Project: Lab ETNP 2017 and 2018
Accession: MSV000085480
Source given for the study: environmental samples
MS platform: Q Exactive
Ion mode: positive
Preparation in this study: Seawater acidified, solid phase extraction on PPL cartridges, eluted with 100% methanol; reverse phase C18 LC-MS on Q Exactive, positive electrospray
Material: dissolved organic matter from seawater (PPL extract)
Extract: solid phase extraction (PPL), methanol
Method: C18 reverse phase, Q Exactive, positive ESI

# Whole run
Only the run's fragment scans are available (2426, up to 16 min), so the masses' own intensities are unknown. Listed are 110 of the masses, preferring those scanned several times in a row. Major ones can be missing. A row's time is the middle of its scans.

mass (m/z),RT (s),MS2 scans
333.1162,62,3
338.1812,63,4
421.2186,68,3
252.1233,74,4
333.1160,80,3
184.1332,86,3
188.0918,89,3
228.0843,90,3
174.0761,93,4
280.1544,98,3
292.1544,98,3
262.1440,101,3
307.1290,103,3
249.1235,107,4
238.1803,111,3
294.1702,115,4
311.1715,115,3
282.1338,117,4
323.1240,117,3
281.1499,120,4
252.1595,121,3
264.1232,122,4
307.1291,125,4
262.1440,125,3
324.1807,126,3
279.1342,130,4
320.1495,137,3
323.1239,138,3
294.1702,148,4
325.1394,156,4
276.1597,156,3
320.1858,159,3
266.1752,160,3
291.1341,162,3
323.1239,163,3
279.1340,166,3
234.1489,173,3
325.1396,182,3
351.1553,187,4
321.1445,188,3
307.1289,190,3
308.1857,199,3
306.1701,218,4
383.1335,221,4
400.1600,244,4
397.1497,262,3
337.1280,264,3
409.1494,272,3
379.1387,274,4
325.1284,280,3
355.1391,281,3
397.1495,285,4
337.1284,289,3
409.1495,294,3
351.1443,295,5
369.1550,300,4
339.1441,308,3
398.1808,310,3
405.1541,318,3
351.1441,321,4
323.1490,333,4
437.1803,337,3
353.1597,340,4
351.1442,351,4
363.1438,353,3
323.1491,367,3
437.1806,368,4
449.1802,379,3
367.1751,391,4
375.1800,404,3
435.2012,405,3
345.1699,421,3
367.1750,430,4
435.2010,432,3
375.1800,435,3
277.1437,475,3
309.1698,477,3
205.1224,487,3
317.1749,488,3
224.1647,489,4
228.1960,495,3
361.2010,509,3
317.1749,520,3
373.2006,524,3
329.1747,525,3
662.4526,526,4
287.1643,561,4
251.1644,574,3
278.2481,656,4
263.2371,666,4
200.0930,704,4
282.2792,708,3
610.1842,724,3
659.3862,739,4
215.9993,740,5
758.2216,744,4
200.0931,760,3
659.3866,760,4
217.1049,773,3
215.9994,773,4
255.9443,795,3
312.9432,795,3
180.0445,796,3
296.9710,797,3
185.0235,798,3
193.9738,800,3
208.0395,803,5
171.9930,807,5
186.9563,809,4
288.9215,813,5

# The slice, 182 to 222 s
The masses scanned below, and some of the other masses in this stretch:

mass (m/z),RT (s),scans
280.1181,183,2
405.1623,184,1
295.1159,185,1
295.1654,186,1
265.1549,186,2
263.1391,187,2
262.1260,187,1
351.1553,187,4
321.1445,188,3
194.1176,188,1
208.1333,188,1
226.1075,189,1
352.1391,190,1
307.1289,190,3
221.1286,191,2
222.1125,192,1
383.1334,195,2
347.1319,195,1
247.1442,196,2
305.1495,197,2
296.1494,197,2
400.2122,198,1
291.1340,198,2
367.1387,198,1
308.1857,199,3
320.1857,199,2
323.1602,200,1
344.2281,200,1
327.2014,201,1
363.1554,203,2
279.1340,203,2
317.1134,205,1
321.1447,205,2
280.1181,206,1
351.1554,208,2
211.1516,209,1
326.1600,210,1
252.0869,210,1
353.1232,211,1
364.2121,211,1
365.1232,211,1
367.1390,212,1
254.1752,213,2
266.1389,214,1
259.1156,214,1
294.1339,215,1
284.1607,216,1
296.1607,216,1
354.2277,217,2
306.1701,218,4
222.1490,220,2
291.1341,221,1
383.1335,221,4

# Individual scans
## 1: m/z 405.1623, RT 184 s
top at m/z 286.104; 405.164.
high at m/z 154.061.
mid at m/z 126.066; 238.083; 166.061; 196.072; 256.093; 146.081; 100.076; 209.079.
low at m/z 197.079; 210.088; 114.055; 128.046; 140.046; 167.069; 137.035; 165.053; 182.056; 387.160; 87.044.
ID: Small ions: 154.061 C6H8N3O2+, 146.081 C6H12NO3+, 126.066 C5H8N3O+, 100.076 C5H10NO+. Tentative formulas, best first: C15H25N4O9+, score 0.13.

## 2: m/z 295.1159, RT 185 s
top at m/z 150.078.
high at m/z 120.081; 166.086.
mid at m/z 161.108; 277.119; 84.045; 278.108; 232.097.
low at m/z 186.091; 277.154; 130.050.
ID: Small ions: 161.108 C10H13N2+, 150.078 C6H8N5+, 120.081 C8H10N+, 84.045 C4H6NO+. Often a marker: 120.081 (phenylalanine immonium); isomers are possible.

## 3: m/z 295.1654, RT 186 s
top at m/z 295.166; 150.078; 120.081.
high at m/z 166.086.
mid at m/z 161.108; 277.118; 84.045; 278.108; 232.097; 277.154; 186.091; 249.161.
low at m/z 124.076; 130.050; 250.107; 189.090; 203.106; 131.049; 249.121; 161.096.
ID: Ion formula probably C15H23N2O4+.
Fragment ions:
  84.045 C4H6NO+
  120.081 C8H10N+ (loss of C7H13NO4)
  124.076 C7H10NO+ (loss of C8H13NO3)
  130.050 C5H8NO3+ (loss of C10H15NO)
  161.108 C10H13N2+ (loss of C5H10O4)
  166.086 C9H12NO2+ (loss of C6H11NO2)
  186.091 C12H12NO+
  232.097 C13H14NO3+
  249.161 C14H21N2O2+ (loss of CH2O2)
  250.107 C13H16NO4+ (loss of C2H7N)
  277.154 C15H21N2O3+ (loss of H2O)
  295.166 C15H23N2O4+ precursor

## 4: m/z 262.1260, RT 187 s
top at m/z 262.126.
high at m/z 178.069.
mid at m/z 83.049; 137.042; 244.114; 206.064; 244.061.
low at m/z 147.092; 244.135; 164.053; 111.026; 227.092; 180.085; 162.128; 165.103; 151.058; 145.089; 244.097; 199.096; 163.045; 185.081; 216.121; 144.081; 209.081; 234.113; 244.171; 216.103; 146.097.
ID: Mass differences fit H2O to 244.114, C4H8 to 206.064. Tentative formulas, best first: C15H20NOS+, score 0.85. If right, neutral C15H19NOS, [M+H]+. Assuming C15H20NOS+: fragments: 206.064 C11H12NOS+, 180.085 C10H14NS+, 178.069 C10H12NS+, 164.053 C9H10NS+, 162.128 C11H16N+, 151.058 C9H11S+, 144.081 C10H10N+, 137.042 C8H9S+, 111.026 C6H7S+, 83.049 C5H7O+.

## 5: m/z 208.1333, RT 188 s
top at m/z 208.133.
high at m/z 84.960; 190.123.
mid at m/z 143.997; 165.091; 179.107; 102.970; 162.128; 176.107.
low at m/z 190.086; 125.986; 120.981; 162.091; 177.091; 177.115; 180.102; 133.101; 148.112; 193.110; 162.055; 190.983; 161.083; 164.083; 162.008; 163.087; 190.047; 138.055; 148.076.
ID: Composition C12H18NO2+; not identified further.

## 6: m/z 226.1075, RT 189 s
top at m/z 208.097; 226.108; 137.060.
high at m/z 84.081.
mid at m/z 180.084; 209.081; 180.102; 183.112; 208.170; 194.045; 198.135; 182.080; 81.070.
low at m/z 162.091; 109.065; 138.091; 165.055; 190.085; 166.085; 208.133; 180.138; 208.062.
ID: Likely formula C11H15NO4 ([M+H]+, ion C11H16NO4+).
Fragment ions:
  81.070 C6H9+ (loss of C5H7NO4)
  84.081 C5H10N+ (loss of C6H6O4)
  109.065 C7H9O+ (loss of C4H7NO3)
  137.060 C8H9O2+ (loss of C3H7NO2)
  138.091 C8H12NO+ (loss of C3H4O3)
  162.091 C10H12NO+ (loss of CH2O2 + H2O)
  165.055 C9H9O3+ (loss of C2H7NO)
  180.102 C10H14NO2+ (loss of CH2O2)
  208.097 C11H14NO3+ (loss of H2O)
  209.081 C11H13O4+ (loss of NH3)
  226.108 C11H16NO4+ precursor

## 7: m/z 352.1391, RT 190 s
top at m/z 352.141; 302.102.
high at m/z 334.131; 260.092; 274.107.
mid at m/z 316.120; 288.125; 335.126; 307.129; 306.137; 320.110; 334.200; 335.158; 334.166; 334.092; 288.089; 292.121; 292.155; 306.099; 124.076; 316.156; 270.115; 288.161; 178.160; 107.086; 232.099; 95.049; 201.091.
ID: Likely formula C17H21NO7 ([M+H]+, ion C17H22NO7+).

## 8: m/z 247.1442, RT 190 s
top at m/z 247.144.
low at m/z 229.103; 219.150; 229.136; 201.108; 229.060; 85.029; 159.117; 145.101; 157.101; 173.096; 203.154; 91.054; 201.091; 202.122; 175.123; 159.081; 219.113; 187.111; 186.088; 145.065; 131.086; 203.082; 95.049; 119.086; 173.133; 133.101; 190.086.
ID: Ion formula probably C14H19N2O2+.
Fragment ions:
  85.029 C4H5O2+ (loss of C10H14N2)
  91.054 C7H7+ (loss of C7H12N2O2)
  95.049 C6H7O+ (loss of C8H12N2O)
  119.086 C9H11+ (loss of C5H8N2O2)
  131.086 C10H11+ (loss of C4H8N2O2)
  133.101 C10H13+ (loss of C4H6N2O2)
  145.065 C10H9O+ (loss of C4H10N2O)
  157.101 C12H13+ (loss of C2H6N2O2)
  159.081 C11H11O+ (loss of C3H8N2O)
  159.117 C12H15+ (loss of C2H4N2O2)
  173.096 C12H13O+ (loss of C2H6N2O)
  173.133 C13H17+ (loss of CH2N2O2)
  175.123 C11H15N2+ (loss of C3H4O2)
  187.111 C13H15O+ (loss of CH4N2O)
  190.086 C11H12NO2+ (loss of C3H7N)
  201.091 C13H13O2+ (loss of CH6N2)
  202.122 C13H16NO+ (loss of CH3NO)
  203.082 C11H11N2O2+ (loss of C3H8)
  203.154 C13H19N2+ (loss of CO2)
  219.113 C12H15N2O2+ (loss of C2H4)
  219.150 C13H19N2O+ (loss of CO)
  247.144 C14H19N2O2+ precursor

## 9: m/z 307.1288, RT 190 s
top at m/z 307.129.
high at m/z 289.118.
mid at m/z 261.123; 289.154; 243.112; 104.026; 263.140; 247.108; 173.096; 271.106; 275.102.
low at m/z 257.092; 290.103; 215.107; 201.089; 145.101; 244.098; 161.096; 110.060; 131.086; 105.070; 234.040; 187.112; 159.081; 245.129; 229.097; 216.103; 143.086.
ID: Ion formula probably C15H19N2O5+.
Fragment ions:
  104.026 C7H4O+•
  105.070 C8H9+
  110.060 C6H8NO+ (loss of C9H11NO4)
  131.086 C10H11+ (loss of C5H8N2O5)
  143.086 C11H11+ (loss of C4H8N2O5)
  159.081 C11H11O+ (loss of C4H8N2O4)
  161.096 C11H13O+ (loss of C4H6N2O4)
  173.096 C12H13O+ (loss of C3H6N2O4)
  187.112 C13H15O+ (loss of C2H4N2O4)
  215.107 C14H15O2+ (loss of CH4N2O3)
  216.103 C13H14NO2+ (loss of C2H5NO3)
  229.097 C13H13N2O2+ (loss of C2H6O3)
  234.040 C11H8NO5+ (loss of C4H11N)
  244.098 C14H14NO3+ (loss of CH5NO2)
  245.129 C14H17N2O2+ (loss of CH2O3)
  247.108 C13H15N2O3+ (loss of C2H4O2)
  257.092 C14H13N2O3+
  263.140 C14H19N2O3+ (loss of CO2)
  275.102 C14H15N2O4+ (loss of CH4O)
  289.118 C15H17N2O4+ (loss of H2O)
  290.103 C15H16NO5+ (loss of NH3)
  307.129 C15H19N2O5+ precursor

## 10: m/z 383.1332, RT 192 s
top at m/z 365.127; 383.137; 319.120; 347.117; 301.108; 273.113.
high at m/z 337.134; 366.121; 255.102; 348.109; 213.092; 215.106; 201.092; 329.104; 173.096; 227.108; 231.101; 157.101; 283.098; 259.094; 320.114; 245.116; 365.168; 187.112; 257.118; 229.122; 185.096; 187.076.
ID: Small ions: 157.101 C12H13+.

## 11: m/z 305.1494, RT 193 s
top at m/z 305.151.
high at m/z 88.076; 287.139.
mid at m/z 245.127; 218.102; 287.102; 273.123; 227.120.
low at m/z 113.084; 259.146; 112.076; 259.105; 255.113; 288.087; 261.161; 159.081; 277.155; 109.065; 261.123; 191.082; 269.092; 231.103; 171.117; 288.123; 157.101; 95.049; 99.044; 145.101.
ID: Likely formula C16H20N2O4 ([M+H]+, ion C16H21N2O4+).
Fragment ions:
  88.076 C4H10NO+
  95.049 C6H7O+
  99.044 C5H7O2+
  109.065 C7H9O+ (loss of C9H12N2O3)
  112.076 C6H10NO+ (loss of C10H11NO3)
  157.101 C12H13+ (loss of C4H8N2O4)
  159.081 C11H11O+ (loss of C5H10N2O3)
  171.117 C13H15+ (loss of C3H6N2O4)
  191.082 C10H11N2O2+ (loss of C6H10O2)
  231.103 C14H15O3+ (loss of C2H6N2O)
  255.113 C15H15N2O2+
  261.123 C14H17N2O3+ (loss of C2H4O)
  261.161 C15H21N2O2+ (loss of CO2)
  273.123 C15H17N2O3+ (loss of CH4O)
  277.155 C15H21N2O3+ (loss of CO)
  287.139 C16H19N2O3+ (loss of H2O)
  288.123 C16H18NO4+ (loss of NH3)
  305.151 C16H21N2O4+ precursor

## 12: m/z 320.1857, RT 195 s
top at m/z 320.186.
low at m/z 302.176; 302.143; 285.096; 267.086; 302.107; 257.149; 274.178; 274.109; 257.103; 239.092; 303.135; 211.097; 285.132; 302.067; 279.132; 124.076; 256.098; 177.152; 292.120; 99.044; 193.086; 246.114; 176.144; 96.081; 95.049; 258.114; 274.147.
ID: Likely formula C18H25NO4 ([M+H]+, ion C18H26NO4+).

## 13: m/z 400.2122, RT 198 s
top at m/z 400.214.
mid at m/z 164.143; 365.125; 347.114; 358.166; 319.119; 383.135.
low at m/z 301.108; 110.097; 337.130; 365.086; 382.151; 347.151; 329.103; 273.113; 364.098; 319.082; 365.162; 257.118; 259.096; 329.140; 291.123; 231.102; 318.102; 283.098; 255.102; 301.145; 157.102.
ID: Mass differences fit C3H6 to 358.166. Small ions: 164.143 C11H18N+, 157.102 C12H13+, 110.097 C7H12N+.

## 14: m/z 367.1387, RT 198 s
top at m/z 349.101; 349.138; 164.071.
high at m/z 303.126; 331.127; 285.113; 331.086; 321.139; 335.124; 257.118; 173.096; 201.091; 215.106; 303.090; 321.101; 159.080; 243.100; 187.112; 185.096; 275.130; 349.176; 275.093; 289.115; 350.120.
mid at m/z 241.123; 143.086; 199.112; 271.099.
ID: Small ions: 143.086 C11H11+.

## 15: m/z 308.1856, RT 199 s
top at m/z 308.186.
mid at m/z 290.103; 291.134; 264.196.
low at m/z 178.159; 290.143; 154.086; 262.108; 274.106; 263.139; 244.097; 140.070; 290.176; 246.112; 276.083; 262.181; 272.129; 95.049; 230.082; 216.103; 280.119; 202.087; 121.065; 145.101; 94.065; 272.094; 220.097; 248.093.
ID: Composition C17H26NO4+; not identified further. This scan alone may not settle the call.

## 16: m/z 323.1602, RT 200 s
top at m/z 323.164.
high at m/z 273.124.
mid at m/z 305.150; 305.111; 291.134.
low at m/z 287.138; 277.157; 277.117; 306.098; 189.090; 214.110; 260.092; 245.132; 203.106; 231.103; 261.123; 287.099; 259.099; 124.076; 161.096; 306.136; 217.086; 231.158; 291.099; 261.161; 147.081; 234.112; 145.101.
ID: Mass differences fit H2O to 305.150, CH4O to 291.134, 2 H2O to 287.138. Small ions: 124.076 C7H10NO+.

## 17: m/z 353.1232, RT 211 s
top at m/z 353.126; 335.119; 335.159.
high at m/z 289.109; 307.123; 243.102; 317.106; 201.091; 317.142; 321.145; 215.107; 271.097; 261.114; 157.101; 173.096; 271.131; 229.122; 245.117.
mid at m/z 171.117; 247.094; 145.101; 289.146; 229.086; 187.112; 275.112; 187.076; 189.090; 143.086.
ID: Small ions: 157.101 C12H13+, 143.086 C11H11+.

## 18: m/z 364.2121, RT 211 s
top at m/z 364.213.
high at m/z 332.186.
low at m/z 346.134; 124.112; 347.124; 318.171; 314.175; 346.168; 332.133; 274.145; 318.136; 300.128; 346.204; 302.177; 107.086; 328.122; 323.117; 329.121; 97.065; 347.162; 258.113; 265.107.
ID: Likely formula C20H29NO5 ([M+H]+, ion C20H30NO5+).
Fragment ions:
  124.112 C8H14N+
  274.145 C16H20NO3+ (loss of C4H10O2)
  314.175 C19H24NO3+
  318.171 C18H24NO4+ (loss of C2H6O)
  332.186 C19H26NO4+ (loss of CH4O)
  364.213 C20H30NO5+ precursor

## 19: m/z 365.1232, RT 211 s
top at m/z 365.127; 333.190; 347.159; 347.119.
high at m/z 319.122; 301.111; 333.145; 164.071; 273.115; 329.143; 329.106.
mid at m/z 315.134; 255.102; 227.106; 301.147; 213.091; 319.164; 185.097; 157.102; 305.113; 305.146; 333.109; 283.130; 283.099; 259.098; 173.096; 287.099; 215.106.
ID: Likely formula C18H20O8 ([M+H]+, ion C18H21O8+).

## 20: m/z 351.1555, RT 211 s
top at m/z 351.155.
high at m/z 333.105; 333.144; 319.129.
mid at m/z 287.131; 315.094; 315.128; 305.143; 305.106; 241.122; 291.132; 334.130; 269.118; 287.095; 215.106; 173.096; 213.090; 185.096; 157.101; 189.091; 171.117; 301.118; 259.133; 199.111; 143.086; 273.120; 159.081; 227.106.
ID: Ion formula probably C17H23N2O6+.
Fragment ions:
  143.086 C11H11+
  157.101 C12H13+ (loss of C5H10N2O6)
  159.081 C11H11O+ (loss of C6H12N2O5)
  171.117 C13H15+ (loss of C4H8N2O6)
  173.096 C12H13O+ (loss of C5H10N2O5)
  185.096 C13H13O+ (loss of C4H10N2O5)
  189.091 C12H13O2+ (loss of C5H10N2O4)
  199.111 C14H15O+ (loss of C3H8N2O5)
  213.090 C14H13O2+ (loss of C3H10N2O4)
  215.106 C14H15O2+ (loss of C3H8N2O4)
  227.106 C15H15O2+ (loss of C2H8N2O4)
  241.122 C16H17O2+ (loss of CH6N2O4)
  259.133 C16H19O3+ (loss of CH4N2O3)
  273.120 C12H19NO6+•
  301.118 C16H17N2O4+
  319.129 C16H19N2O5+ (loss of CH4O)
  333.144 C17H21N2O5+ (loss of H2O)
  351.155 C17H23N2O6+ precursor

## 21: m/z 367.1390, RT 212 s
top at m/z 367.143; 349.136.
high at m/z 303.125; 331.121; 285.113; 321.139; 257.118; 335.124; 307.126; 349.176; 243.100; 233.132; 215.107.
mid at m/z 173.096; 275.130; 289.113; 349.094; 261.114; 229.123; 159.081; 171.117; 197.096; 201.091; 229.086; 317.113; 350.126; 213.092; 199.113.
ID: Composition C18H23O8+; not identified further. This scan alone may not settle the call.

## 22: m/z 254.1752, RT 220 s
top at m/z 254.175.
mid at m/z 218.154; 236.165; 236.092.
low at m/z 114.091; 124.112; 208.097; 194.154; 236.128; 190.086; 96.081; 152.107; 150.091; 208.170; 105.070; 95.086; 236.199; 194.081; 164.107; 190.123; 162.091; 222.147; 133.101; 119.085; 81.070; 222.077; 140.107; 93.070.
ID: Likely formula C14H23NO3 ([M+H]+, ion C14H24NO3+).
Fragment ions:
  81.070 C6H9+ (loss of C8H15NO3)
  93.070 C7H9+ (loss of C7H15NO3)
  95.086 C7H11+ (loss of C7H13NO3)
  96.081 C6H10N+ (loss of C8H14O3)
  105.070 C8H9+ (loss of C6H15NO3)
  114.091 C6H12NO+ (loss of C8H12O2)
  119.085 C9H11+ (loss of C5H13NO3)
  124.112 C8H14N+ (loss of C6H10O3)
  133.101 C10H13+ (loss of C4H11NO3)
  140.107 C8H14NO+ (loss of C6H10O2)
  150.091 C9H12NO+ (loss of C5H12O2)
  152.107 C9H14NO+ (loss of C5H10O2)
  164.107 C10H14NO+ (loss of C4H10O2)
  190.123 C12H16NO+
  194.154 C12H20NO+ (loss of C2H4O2)
  208.170 C13H22NO+ (loss of CH2O2)
  218.154 C14H20NO+ (loss of 2 H2O)
  236.165 C14H22NO2+ (loss of H2O)
  254.175 C14H24NO3+ precursor

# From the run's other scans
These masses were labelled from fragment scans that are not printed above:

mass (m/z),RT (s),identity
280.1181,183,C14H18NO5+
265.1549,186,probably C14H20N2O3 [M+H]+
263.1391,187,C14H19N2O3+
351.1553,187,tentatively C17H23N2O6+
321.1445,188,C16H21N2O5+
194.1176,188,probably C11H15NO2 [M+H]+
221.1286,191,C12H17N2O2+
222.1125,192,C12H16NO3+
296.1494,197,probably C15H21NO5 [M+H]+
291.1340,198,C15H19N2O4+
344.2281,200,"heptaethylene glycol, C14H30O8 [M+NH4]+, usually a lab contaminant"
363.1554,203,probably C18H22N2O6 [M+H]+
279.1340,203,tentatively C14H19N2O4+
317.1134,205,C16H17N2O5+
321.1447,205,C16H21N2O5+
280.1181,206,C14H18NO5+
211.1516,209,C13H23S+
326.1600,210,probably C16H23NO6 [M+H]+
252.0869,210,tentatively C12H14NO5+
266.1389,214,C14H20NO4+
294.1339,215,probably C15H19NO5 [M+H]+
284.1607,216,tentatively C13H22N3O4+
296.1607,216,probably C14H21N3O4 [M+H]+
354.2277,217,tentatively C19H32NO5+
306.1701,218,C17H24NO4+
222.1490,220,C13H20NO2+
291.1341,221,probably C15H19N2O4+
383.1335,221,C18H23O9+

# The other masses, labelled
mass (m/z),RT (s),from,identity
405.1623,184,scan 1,no label
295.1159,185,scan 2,no label
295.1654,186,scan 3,tentatively C15H23N2O4+
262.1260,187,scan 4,no label
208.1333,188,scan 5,probably C12H18NO2+
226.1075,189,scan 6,probably C11H15NO4 [M+H]+
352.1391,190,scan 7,probably C17H21NO7 [M+H]+
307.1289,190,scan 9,tentatively C15H19N2O5+
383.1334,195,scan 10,no label
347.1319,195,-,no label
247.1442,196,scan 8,tentatively C14H19N2O2+
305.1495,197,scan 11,probably C16H20N2O4 [M+H]+
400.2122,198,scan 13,no label
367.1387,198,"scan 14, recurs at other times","no label (perhaps background, or a peak's tail)"
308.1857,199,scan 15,probably C17H26NO4+
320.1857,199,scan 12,probably C18H25NO4 [M+H]+
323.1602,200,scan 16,no label
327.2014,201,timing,"probably [M+H]+ of the molecule that gives 344.2281 (heptaethylene glycol), usually a lab contaminant"
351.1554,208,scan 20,tentatively C17H23N2O6+
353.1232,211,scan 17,no label
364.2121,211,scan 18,probably C20H29NO5 [M+H]+
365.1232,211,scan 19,probably C18H20O8 [M+H]+
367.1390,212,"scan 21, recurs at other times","probably C18H23O8+ (perhaps background, or a peak's tail)"
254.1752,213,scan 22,probably C14H23NO3 [M+H]+
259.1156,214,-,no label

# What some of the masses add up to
- At 200 s, 2 masses probably come from one molecule, heptaethylene glycol (C14H30O8), usually a lab contaminant: 344.2281 [M+NH4]+ and 327.2014 [M+H]+.